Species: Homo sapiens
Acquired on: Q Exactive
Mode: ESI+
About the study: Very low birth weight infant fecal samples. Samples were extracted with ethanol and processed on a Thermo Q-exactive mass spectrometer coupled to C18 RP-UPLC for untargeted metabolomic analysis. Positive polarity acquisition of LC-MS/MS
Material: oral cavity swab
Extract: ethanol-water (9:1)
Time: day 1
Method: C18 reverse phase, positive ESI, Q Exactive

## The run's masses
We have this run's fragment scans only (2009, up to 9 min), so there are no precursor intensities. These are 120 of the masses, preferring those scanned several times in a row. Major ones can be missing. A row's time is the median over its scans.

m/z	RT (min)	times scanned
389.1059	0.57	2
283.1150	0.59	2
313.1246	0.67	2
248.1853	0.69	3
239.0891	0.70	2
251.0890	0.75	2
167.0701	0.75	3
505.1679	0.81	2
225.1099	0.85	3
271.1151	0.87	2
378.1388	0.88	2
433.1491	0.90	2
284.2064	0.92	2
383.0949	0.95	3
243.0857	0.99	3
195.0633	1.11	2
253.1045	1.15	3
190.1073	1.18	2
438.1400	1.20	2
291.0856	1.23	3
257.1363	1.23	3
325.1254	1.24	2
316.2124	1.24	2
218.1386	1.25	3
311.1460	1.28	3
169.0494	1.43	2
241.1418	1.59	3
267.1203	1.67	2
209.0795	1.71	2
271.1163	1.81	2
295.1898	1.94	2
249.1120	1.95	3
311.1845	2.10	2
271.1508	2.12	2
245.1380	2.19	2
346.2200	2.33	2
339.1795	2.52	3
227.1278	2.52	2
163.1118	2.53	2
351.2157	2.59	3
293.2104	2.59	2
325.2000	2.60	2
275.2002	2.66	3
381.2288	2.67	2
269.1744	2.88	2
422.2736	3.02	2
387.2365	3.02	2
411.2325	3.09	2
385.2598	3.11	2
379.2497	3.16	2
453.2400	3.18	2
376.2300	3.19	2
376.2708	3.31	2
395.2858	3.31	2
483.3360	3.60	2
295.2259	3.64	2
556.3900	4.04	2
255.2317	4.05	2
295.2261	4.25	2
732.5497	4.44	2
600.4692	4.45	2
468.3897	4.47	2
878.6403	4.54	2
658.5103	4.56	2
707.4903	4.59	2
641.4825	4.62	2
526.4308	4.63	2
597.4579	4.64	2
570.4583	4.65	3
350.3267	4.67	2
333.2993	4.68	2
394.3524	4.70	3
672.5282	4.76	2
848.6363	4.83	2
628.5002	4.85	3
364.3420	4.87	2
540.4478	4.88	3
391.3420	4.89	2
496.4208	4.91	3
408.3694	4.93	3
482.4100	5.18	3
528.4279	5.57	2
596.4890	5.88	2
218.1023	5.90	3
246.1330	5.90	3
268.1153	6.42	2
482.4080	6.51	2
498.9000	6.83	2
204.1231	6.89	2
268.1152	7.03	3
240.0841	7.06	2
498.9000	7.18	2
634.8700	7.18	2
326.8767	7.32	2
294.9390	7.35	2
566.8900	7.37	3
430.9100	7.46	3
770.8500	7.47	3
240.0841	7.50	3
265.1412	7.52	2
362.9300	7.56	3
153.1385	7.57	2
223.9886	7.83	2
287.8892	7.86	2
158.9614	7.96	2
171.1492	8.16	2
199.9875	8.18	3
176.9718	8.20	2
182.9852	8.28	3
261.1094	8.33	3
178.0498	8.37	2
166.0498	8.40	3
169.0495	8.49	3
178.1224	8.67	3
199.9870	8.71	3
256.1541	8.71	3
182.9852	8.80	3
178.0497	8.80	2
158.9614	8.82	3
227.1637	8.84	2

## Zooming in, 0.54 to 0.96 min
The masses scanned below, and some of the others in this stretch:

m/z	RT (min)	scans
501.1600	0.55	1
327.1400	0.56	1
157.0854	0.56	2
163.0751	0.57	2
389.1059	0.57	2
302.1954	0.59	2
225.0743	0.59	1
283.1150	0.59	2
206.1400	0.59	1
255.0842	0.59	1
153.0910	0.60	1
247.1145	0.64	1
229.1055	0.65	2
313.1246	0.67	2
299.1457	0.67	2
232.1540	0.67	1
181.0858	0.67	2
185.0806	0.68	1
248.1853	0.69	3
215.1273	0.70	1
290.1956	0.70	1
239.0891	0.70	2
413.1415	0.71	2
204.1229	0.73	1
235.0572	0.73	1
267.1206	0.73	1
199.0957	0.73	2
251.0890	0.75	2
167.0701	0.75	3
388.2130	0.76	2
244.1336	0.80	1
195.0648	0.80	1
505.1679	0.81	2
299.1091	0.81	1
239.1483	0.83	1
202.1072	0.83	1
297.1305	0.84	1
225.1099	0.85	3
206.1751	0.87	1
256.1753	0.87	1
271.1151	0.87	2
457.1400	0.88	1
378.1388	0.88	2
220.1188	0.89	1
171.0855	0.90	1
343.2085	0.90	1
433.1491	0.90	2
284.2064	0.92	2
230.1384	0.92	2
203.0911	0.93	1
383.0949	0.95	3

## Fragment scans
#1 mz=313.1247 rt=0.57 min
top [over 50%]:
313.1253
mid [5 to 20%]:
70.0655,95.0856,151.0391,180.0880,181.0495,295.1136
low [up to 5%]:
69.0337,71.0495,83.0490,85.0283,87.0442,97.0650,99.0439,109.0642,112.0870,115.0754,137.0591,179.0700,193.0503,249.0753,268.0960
Mass differences fit H2O to 295.1136. Low-mass fragments fit 95.0856 C7H11+, 87.0442 C4H7O2+, 85.0283 C4H5O2+, 71.0495 C4H7O+, 70.0655 C4H8N+. Often a marker: 70.0655 (proline immonium); isomers are possible.

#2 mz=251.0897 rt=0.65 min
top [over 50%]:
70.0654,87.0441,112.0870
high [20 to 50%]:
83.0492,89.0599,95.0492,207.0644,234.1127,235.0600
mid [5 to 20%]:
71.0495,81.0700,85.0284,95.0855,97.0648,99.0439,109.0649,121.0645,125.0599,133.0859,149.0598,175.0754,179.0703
Low-mass fragments fit 95.0855 C7H11+, 89.0599 C4H9O2+, 87.0441 C4H7O2+, 85.0284 C4H5O2+, 81.0700 C6H9+, 71.0495 C4H7O+, 70.0654 C4H8N+. Often a marker: 89.0599 (polyethylene glycol unit), 70.0654 (proline immonium); isomers are possible.

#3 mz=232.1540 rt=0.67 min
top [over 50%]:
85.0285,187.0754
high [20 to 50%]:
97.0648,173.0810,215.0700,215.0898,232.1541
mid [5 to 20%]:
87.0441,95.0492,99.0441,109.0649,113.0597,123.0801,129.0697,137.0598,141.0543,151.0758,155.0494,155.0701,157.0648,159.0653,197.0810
[M+H]+ of CAR 4:0, C11H21NO4 (rule-based lipid annotation).
Peaks: 85.0285: C4H5O2+ (C7H17NO2 lost) | 87.0441: C4H7O2+ (C7H15NO2 lost) | 95.0492: C6H7O+ | 97.0648: C6H9O+ (C5H13NO3 lost) | 99.0441: C5H7O2+ (C6H15NO2 lost) | 109.0649: C7H9O+ | 113.0597: C6H9O2+ (C5H13NO2 lost) | 129.0697: C10H9+ | 137.0598: C8H9O2+ | 151.0758: C9H11O2+ | 155.0701: C8H11O3+ | 159.0653: C7H11O4+ (C4H11N lost) | 173.0810: C8H13O4+ (C3H9N lost) | 232.1541: C11H22NO4+ precursor

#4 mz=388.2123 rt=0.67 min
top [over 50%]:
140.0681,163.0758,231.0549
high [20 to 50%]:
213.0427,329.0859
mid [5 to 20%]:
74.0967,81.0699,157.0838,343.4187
Ion formula probably C22H30NO5+. This scan alone may not settle the call.

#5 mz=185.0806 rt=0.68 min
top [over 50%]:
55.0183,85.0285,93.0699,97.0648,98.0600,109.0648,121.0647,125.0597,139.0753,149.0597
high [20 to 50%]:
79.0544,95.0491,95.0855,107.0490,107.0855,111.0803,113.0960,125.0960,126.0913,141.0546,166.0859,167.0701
Composition C9H13O4+; not identified further.
Peaks: 55.0183: C3H3O+ (C6H10O3 lost) | 79.0544: C6H7+ (C3H6O4 lost) | 85.0285: C4H5O2+ (C5H8O2 lost) | 93.0699: C7H9+ (C2H4O4 lost) | 95.0491: C6H7O+ (C3H6O3 lost) | 95.0855: C7H11+ (C2H2O4 lost) | 97.0648: C6H9O+ (C3H4O3 lost) | 107.0490: C7H7O+ (C2H6O3 lost) | 107.0855: C8H11+ (CH2O4 lost) | 109.0648: C7H9O+ (C2H4O3 lost) | 111.0803: C7H11O+ (C2H2O3 lost) | 113.0960: C7H13O+ (C2O3 lost) | 121.0647: C8H9O+ (CH2O2 + H2O lost) | 125.0597: C7H9O2+ (C2H4O2 lost) | 139.0753: C8H11O2+ (CH2O2 lost) | 141.0546: C7H9O3+ (C2H4O lost) | 149.0597: C9H9O2+ (2 H2O lost) | 167.0701: C9H11O3+ (H2O lost)

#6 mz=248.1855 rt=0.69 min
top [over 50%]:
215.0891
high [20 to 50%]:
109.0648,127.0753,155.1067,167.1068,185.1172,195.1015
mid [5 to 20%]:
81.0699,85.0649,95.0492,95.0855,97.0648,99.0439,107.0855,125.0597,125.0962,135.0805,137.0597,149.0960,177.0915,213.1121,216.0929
Ion formula probably C12H26NO4+.
Peaks: 81.0699: C6H9+ | 85.0649: C5H9O+ (C7H17NO3 lost) | 95.0492: C6H7O+ | 95.0855: C7H11+ | 97.0648: C6H9O+ | 99.0439: C5H7O2+ | 107.0855: C8H11+ | 109.0648: C7H9O+ | 125.0597: C7H9O2+ | 127.0753: C7H11O2+ | 149.0960: C10H13O+ | 155.1067: C9H15O2+ | 167.1068: C10H15O2+ | 185.1172: C10H17O3+

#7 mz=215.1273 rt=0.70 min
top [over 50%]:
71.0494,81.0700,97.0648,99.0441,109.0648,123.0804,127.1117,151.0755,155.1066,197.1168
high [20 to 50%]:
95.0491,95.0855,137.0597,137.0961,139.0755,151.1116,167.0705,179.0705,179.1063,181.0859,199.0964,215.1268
Composition C11H19O4+; not identified further.
Peaks: 71.0494: C4H7O+ (C7H12O3 lost) | 81.0700: C6H9+ (C5H10O4 lost) | 95.0491: C6H7O+ (C5H12O3 lost) | 95.0855: C7H11+ (C4H8O4 lost) | 97.0648: C6H9O+ (C5H10O3 lost) | 99.0441: C5H7O2+ (C6H12O2 lost) | 109.0648: C7H9O+ (C4H10O3 lost) | 127.1117: C8H15O+ (C3H4O3 lost) | 137.0597: C8H9O2+ | 137.0961: C9H13O+ (C2H6O3 lost) | 139.0755: C8H11O2+ (C3H8O2 lost) | 151.0755: C9H11O2+ | 151.1116: C10H15O+ (CH2O2 + H2O lost) | 155.1066: C9H15O2+ (C2H4O2 lost) | 167.0705: C9H11O3+ | 179.1063: C11H15O2+ (2 H2O lost) | 181.0859: C10H13O3+ | 197.1168: C11H17O3+ (H2O lost) | 199.0964: C10H15O4+ (CH4 lost) | 215.1268: C11H19O4+ precursor

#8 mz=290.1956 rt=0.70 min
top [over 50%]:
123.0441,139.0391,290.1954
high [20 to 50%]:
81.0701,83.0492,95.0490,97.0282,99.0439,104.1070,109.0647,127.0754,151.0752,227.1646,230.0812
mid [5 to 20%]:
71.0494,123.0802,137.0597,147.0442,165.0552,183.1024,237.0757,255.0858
Ion formula probably C14H28NO5+. This scan alone may not settle the call.
Peaks: 71.0494: C4H7O+ | 81.0701: C6H9+ | 83.0492: C5H7O+ | 95.0490: C6H7O+ | 97.0282: C5H5O2+ | 99.0439: C5H7O2+ (C9H21NO3 lost) | 104.1070: C5H14NO+ (C9H14O4 lost) | 109.0647: C7H9O+ | 123.0441: C7H7O2+ | 127.0754: C7H11O2+ (C7H17NO3 lost) | 137.0597: C8H9O2+ | 139.0391: C7H7O3+ | 147.0442: C9H7O2+ | 151.0752: C9H11O2+ | 227.1646: C13H23O3+ (CH5NO2 lost) | 290.1954: C14H28NO5+ precursor

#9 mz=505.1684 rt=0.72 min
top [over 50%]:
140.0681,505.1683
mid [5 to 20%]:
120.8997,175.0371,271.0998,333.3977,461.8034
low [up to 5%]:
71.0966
Composition C23H30NaO11+; not identified further. This scan alone may not settle the call.

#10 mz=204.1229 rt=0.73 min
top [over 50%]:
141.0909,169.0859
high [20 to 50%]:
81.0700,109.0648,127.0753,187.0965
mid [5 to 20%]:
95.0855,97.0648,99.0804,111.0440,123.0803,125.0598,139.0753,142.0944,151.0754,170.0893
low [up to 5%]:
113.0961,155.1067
Likely formula C9H14O4 ([M+NH4]+, ion C9H18NO4+).
Peaks: 81.0700: C6H9+ (C3H9NO4 lost) | 95.0855: C7H11+ (C2H7NO4 lost) | 97.0648: C6H9O+ (C3H9NO3 lost) | 99.0804: C6H11O+ (C3H7NO3 lost) | 109.0648: C7H9O+ | 111.0440: C6H7O2+ | 113.0961: C7H13O+ (C2H5NO3 lost) | 125.0598: C7H9O2+ | 127.0753: C7H11O2+ (C2H7NO2 lost) | 139.0753: C8H11O2+ | 141.0909: C8H13O2+ (CH5NO2 lost) | 151.0754: C9H11O2+ (2 H2O + NH3 lost) | 169.0859: C9H13O3+ (H2O + NH3 lost) | 187.0965: C9H15O4+ (NH3 lost)

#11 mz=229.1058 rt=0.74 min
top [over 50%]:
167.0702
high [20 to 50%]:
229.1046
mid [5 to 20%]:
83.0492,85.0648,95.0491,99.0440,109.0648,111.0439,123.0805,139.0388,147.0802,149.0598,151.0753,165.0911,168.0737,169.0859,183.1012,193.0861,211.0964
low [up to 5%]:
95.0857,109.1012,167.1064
Likely formula C11H16O5 ([M+H]+, ion C11H17O5+). This scan alone may not settle the call.
Peaks: 83.0492: C5H7O+ (C6H10O4 lost) | 85.0648: C5H9O+ (C6H8O4 lost) | 95.0491: C6H7O+ (C5H10O4 lost) | 95.0857: C7H11+ (C4H6O5 lost) | 99.0440: C5H7O2+ (C6H10O3 lost) | 109.0648: C7H9O+ (C4H8O4 lost) | 109.1012: C8H13+ (C3H4O5 lost) | 111.0439: C6H7O2+ (C5H10O3 lost) | 139.0388: C7H7O3+ (C4H10O2 lost) | 147.0802: C10H11O+ | 149.0598: C9H9O2+ | 151.0753: C9H11O2+ (C2H6O3 lost) | 165.0911: C10H13O2+ (CH2O2 + H2O lost) | 167.0702: C9H11O3+ (C2H6O2 lost) | 167.1064: C10H15O2+ (CH2O3 lost) | 169.0859: C9H13O3+ (C2H4O2 lost) | 183.1012: C10H15O3+ (CH2O2 lost) | 193.0861: C11H13O3+ (2 H2O lost) | 211.0964: C11H15O4+ (H2O lost) | 229.1046: C11H17O5+ precursor

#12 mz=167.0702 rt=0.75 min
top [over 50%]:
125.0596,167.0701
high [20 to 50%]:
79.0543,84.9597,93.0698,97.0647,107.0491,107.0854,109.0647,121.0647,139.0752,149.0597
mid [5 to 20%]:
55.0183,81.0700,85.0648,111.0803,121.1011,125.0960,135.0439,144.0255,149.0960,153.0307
Likely formula C9H10O3 ([M+H]+, ion C9H11O3+).
Peaks: 55.0183: C3H3O+ (C6H8O2 lost) | 79.0543: C6H7+ (C3H4O3 lost) | 81.0700: C6H9+ (C3H2O3 lost) | 85.0648: C5H9O+ (C4H2O2 lost) | 93.0698: C7H9+ (C2H2O3 lost) | 97.0647: C6H9O+ (C3H2O2 lost) | 107.0491: C7H7O+ (C2H4O2 lost) | 109.0647: C7H9O+ (C2H2O2 lost) | 111.0803: C7H11O+ (C2O2 lost) | 121.0647: C8H9O+ (CH2O2 lost) | 125.0596: C7H9O2+ (C2H2O lost) | 135.0439: C8H7O2+ (CH4O lost) | 139.0752: C8H11O2+ (CO lost) | 149.0597: C9H9O2+ (H2O lost) | 167.0701: C9H11O3+ precursor
Ranked candidates for C9H10O3 [M+H]+: 3-(4-hydroxyphenyl)propionic acid, O=C(O)CCc1ccc(O)cc1 16% | 4,6,7,8-tetrahydro-3H-chromene-2,5-dione, O=C1CCC2=C(CCCC2=O)O1 4% | 3,4-dimethyl-5-(2-oxopropylidene)furan-2-one, CC(=O)C=C1OC(=O)C(C)=C1C 3% | Paeonol, COc1ccc(C(C)=O)c(O)c1 3% | not listed 74%

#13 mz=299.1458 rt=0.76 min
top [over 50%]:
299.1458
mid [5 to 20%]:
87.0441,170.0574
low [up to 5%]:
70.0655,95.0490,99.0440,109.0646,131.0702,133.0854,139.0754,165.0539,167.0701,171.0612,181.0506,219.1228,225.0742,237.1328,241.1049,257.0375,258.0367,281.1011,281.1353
Mass differences fit H2O to 281.1353. Low-mass fragments fit 87.0441 C4H7O2+, 70.0655 C4H8N+.

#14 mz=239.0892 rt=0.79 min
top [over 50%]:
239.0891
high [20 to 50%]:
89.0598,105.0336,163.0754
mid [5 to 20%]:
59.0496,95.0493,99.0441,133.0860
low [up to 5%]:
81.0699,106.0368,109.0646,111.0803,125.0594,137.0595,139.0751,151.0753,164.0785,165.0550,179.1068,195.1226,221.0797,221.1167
Ion formula probably C10H16NaO5+. This scan alone may not settle the call.
Peaks: 59.0496: C3H7O+ (C7H9NaO4 lost) | 81.0699: C6H9+ (C4H7NaO5 lost) | 89.0598: C4H9O2+ (C6H7NaO3 lost) | 95.0493: C6H7O+ (C4H9NaO4 lost) | 99.0441: C5H7O2+ (C5H9NaO3 lost) | 105.0336: C7H5O+ | 109.0646: C7H9O+ (C3H7NaO4 lost) | 111.0803: C7H11O+ (C3H5NaO4 lost) | 125.0594: C7H9O2+ (C3H7NaO3 lost) | 137.0595: C8H9O2+ | 139.0751: C8H11O2+ (C2H5NaO3 lost) | 151.0753: C9H11O2+ | 163.0754: C10H11O2+ | 165.0550: C9H9O3+ | 221.0797: C10H14NaO4+ (H2O lost) | 239.0891: C10H16NaO5+ precursor

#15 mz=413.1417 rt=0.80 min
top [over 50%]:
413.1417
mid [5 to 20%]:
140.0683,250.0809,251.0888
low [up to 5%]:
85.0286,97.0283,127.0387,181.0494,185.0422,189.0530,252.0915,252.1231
Likely formula C17H26O10 ([M+Na]+, ion C17H26NaO10+).
Peaks: 85.0286: C4H5O2+ | 97.0283: C5H5O2+ | 127.0387: C6H7O3+ | 181.0494: C9H9O4+ | 185.0422: C6H10NaO5+ | 189.0530: C9H10NaO3+ | 250.0809: C11H15NaO5+• | 251.0888: C11H16NaO5+ (C6H10O5 lost) | 413.1417: C17H26NaO10+ precursor
Ranked candidates for C17H26O10 [M+Na]+: COc1cc(CC(O)CO)cc(OC)c1OC1OC(CO)C(O)C(O)C1O 48% | not listed 52%

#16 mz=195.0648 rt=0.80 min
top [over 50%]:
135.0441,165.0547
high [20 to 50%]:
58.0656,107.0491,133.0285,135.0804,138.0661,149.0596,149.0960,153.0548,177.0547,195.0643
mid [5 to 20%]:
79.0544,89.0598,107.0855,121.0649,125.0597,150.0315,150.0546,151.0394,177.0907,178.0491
Composition C10H11O4+; not identified further.
Peaks: 79.0544: C6H7+ (C4H4O4 lost) | 107.0491: C7H7O+ (C3H4O3 lost) | 107.0855: C8H11+ (C2O4 lost) | 121.0649: C8H9O+ (C2H2O3 lost) | 125.0597: C7H9O2+ (C3H2O2 lost) | 133.0285: C8H5O2+ (C2H6O2 lost) | 135.0441: C8H7O2+ (C2H4O2 lost) | 149.0596: C9H9O2+ (CH2O2 lost) | 150.0315: C8H6O3+• | 151.0394: C8H7O3+ (C2H4O lost) | 153.0548: C8H9O3+ (C2H2O lost) | 165.0547: C9H9O3+ (CH2O lost) | 177.0547: C10H9O3+ (H2O lost) | 195.0643: C10H11O4+ precursor

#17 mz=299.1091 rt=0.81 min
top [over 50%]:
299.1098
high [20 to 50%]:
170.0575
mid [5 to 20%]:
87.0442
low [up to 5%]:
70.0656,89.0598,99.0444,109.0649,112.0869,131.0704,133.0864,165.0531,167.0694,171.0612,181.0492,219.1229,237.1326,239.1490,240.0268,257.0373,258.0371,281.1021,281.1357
Ion formula probably C12H20NaO7+. This scan alone may not settle the call.
Peaks: 87.0442: C4H7O2+ | 89.0598: C4H9O2+ | 99.0444: C5H7O2+ | 109.0649: C7H9O+ (C5H11NaO6 lost) | 131.0704: C6H11O3+ (C6H9NaO4 lost) | 165.0531: C7H10NaO3+ (C5H10O4 lost) | 167.0694: C9H11O3+ | 170.0575: C8H10O4+• | 181.0492: C9H9O4+ | 219.1229: C10H19O5+ (C2HNaO2 lost) | 299.1098: C12H20NaO7+ precursor
Ranked candidates for C12H20O7 [M+Na]+: Triethyl citrate, CCOC(=O)CC(O)(CC(=O)OCC)C(=O)OCC 21% | 3R-[3R-(3R-Hydroxybutyryloxy)-butyryloxy)buteric acid, CC(O)CC(=O)OC(C)CC(=O)OC(C)CC(=O)O 3% | not listed 76%

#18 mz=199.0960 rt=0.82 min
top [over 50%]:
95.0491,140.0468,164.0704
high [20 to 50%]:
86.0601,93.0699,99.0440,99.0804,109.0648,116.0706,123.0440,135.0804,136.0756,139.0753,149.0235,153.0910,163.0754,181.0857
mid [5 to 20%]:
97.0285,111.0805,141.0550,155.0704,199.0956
Likely formula C10H14O4 ([M+H]+, ion C10H15O4+).
Peaks: 93.0699: C7H9+ (C3H6O4 lost) | 95.0491: C6H7O+ (C4H8O3 lost) | 97.0285: C5H5O2+ (C5H10O2 lost) | 99.0440: C5H7O2+ (C5H8O2 lost) | 99.0804: C6H11O+ (C4H4O3 lost) | 109.0648: C7H9O+ (C3H6O3 lost) | 111.0805: C7H11O+ (C3H4O3 lost) | 123.0440: C7H7O2+ (C3H8O2 lost) | 139.0753: C8H11O2+ (C2H4O2 lost) | 140.0468: C7H8O3+• | 141.0550: C7H9O3+ (C3H6O lost) | 153.0910: C9H13O2+ (CH2O2 lost) | 155.0704: C8H11O3+ (C2H4O lost) | 163.0754: C10H11O2+ (2 H2O lost) | 181.0857: C10H13O3+ (H2O lost) | 199.0956: C10H15O4+ precursor

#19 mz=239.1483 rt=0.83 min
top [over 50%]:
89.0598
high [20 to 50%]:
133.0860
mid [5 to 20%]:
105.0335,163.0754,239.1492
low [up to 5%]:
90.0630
Composition C10H23O6+; not identified further. Possibly formed in the source.
Peaks: 89.0598: C4H9O2+ (C6H14O4 lost) | 105.0335: C7H5O+ | 239.1492: C10H23O6+ precursor

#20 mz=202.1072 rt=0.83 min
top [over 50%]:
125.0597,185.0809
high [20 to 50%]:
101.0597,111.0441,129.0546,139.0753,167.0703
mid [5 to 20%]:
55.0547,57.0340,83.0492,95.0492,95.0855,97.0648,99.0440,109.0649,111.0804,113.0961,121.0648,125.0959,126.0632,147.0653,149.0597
Composition C9H16NO4+; not identified further.
Peaks: 55.0547: C4H7+ (C5H9NO4 lost) | 57.0340: C3H5O+ (C6H11NO3 lost) | 83.0492: C5H7O+ (C4H9NO3 lost) | 95.0492: C6H7O+ (C3H9NO3 lost) | 95.0855: C7H11+ (C2H5NO4 lost) | 97.0648: C6H9O+ (C3H7NO3 lost) | 99.0440: C5H7O2+ (C4H9NO2 lost) | 101.0597: C5H9O2+ (C4H7NO2 lost) | 109.0649: C7H9O+ (C2H7NO3 lost) | 111.0441: C6H7O2+ (C3H9NO2 lost) | 111.0804: C7H11O+ (C2H5NO3 lost) | 113.0961: C7H13O+ (C2H3NO3 lost) | 121.0648: C8H9O+ | 125.0597: C7H9O2+ (C2H7NO2 lost) | 129.0546: C6H9O3+ (C3H7NO lost) | 139.0753: C8H11O2+ (CH5NO2 lost) | 147.0653: C6H11O4+ (C3H5N lost) | 149.0597: C9H9O2+ (2 H2O + NH3 lost) | 167.0703: C9H11O3+ (H2O + NH3 lost) | 185.0809: C9H13O4+ (NH3 lost)

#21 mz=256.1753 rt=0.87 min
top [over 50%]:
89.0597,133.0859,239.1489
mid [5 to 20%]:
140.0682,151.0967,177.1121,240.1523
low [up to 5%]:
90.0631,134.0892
[M+NH4]+ of C10H22O6, probably pentaethylene glycol, OCCOCCOCCOCCOCCO. Likely class: Organooxygen compounds.
Peaks: 89.0597: C4H9O2+ (*CCOCCO) | 151.0967: C6H15O4+ (*OCCOCCOCCO) | 177.1121: C8H17O4+ (*CCOCCOCCOCCO) | 239.1489: C10H23O6+ (NH3 lost)
Ranked candidates for C10H22O6 [M+NH4]+: pentaethylene glycol, OCCOCCOCCOCCOCCO 90% | not listed 10%

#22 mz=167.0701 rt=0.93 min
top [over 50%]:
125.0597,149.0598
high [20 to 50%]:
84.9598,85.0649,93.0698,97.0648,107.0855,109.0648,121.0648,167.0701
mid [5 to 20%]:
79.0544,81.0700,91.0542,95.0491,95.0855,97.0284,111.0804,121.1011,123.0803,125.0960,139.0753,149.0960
Composition C9H11O3+; not identified further.
Peaks: 79.0544: C6H7+ (C3H4O3 lost) | 81.0700: C6H9+ (C3H2O3 lost) | 85.0649: C5H9O+ (C4H2O2 lost) | 91.0542: C7H7+ (C2H4O3 lost) | 93.0698: C7H9+ (C2H2O3 lost) | 95.0491: C6H7O+ (C3H4O2 lost) | 95.0855: C7H11+ (C2O3 lost) | 97.0284: C5H5O2+ (C4H6O lost) | 97.0648: C6H9O+ (C3H2O2 lost) | 109.0648: C7H9O+ (C2H2O2 lost) | 111.0804: C7H11O+ (C2O2 lost) | 121.0648: C8H9O+ (CH2O2 lost) | 125.0597: C7H9O2+ (C2H2O lost) | 139.0753: C8H11O2+ (CO lost) | 149.0598: C9H9O2+ (H2O lost) | 167.0701: C9H11O3+ precursor

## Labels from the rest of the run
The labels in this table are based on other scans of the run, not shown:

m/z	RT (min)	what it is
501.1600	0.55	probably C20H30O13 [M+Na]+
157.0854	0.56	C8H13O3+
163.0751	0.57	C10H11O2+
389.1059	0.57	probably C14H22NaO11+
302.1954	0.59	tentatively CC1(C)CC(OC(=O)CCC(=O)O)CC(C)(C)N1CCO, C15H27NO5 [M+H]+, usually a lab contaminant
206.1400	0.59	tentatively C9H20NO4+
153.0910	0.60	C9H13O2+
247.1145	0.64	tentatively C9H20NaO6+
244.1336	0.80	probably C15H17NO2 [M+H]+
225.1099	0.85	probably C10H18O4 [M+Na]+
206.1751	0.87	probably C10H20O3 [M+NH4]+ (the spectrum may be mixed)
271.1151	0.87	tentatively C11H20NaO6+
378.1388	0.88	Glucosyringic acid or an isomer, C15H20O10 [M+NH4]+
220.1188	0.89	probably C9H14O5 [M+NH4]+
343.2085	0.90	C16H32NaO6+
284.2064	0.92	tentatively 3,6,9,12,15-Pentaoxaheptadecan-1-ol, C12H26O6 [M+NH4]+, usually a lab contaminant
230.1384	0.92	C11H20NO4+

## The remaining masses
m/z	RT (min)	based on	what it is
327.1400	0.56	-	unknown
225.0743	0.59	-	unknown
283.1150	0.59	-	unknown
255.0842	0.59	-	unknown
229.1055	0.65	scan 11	probably C11H16O5 [M+H]+
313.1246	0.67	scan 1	unknown
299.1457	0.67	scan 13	unknown
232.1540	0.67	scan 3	CAR 4:0, C11H21NO4 [M+H]+
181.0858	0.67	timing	probably [M+H-H2O]+ of the molecule that gives 199.0957 (C10H14O4)
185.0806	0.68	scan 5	C9H13O4+
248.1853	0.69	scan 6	tentatively C12H26NO4+
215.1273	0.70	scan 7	C11H19O4+
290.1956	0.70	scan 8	tentatively C14H28NO5+
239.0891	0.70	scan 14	tentatively C10H16NaO5+
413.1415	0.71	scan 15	probably C17H26O10 [M+Na]+
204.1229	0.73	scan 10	probably C9H14O4 [M+NH4]+
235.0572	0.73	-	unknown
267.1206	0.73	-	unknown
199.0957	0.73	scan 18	probably C10H14O4 [M+H]+
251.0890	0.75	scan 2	unknown
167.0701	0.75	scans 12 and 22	probably C9H10O3 [M+H]+
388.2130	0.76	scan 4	tentatively C22H30NO5+
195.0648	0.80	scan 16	C10H11O4+
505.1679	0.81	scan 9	probably C23H30NaO11+
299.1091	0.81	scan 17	tentatively C12H20NaO7+
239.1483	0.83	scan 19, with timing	probably [M+H]+ of the molecule that gives 256.1753 (likely pentaethylene glycol), usually a lab contaminant
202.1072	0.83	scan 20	C9H16NO4+
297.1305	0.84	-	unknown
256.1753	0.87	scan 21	likely pentaethylene glycol, C10H22O6 [M+NH4]+, usually a lab contaminant
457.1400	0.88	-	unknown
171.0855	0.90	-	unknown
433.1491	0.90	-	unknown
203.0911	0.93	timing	probably [M+H]+ of the molecule that gives 220.1188 (C9H14O5)
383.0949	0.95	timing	probably [M+Na]+ of the molecule that gives 378.1388 (Glucosyringic acid or an isomer)

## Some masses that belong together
- At 0.73 min, 2 masses probably come from one molecule, C10H14O4: 199.0957 [M+H]+ and 181.0858 [M+H-H2O]+.
- At 0.87 min, 2 masses probably come from one molecule, likely pentaethylene glycol (C10H22O6), usually a lab contaminant: 256.1753 [M+NH4]+ and 239.1483 [M+H]+.
- At 0.88 min, 2 masses probably come from one molecule, Glucosyringic acid or an isomer (C15H20O10): 378.1388 [M+NH4]+ and 383.0949 [M+Na]+.
- At 0.89 min, 2 masses probably come from one molecule, C9H14O5: 220.1188 [M+NH4]+ and 203.0911 [M+H]+.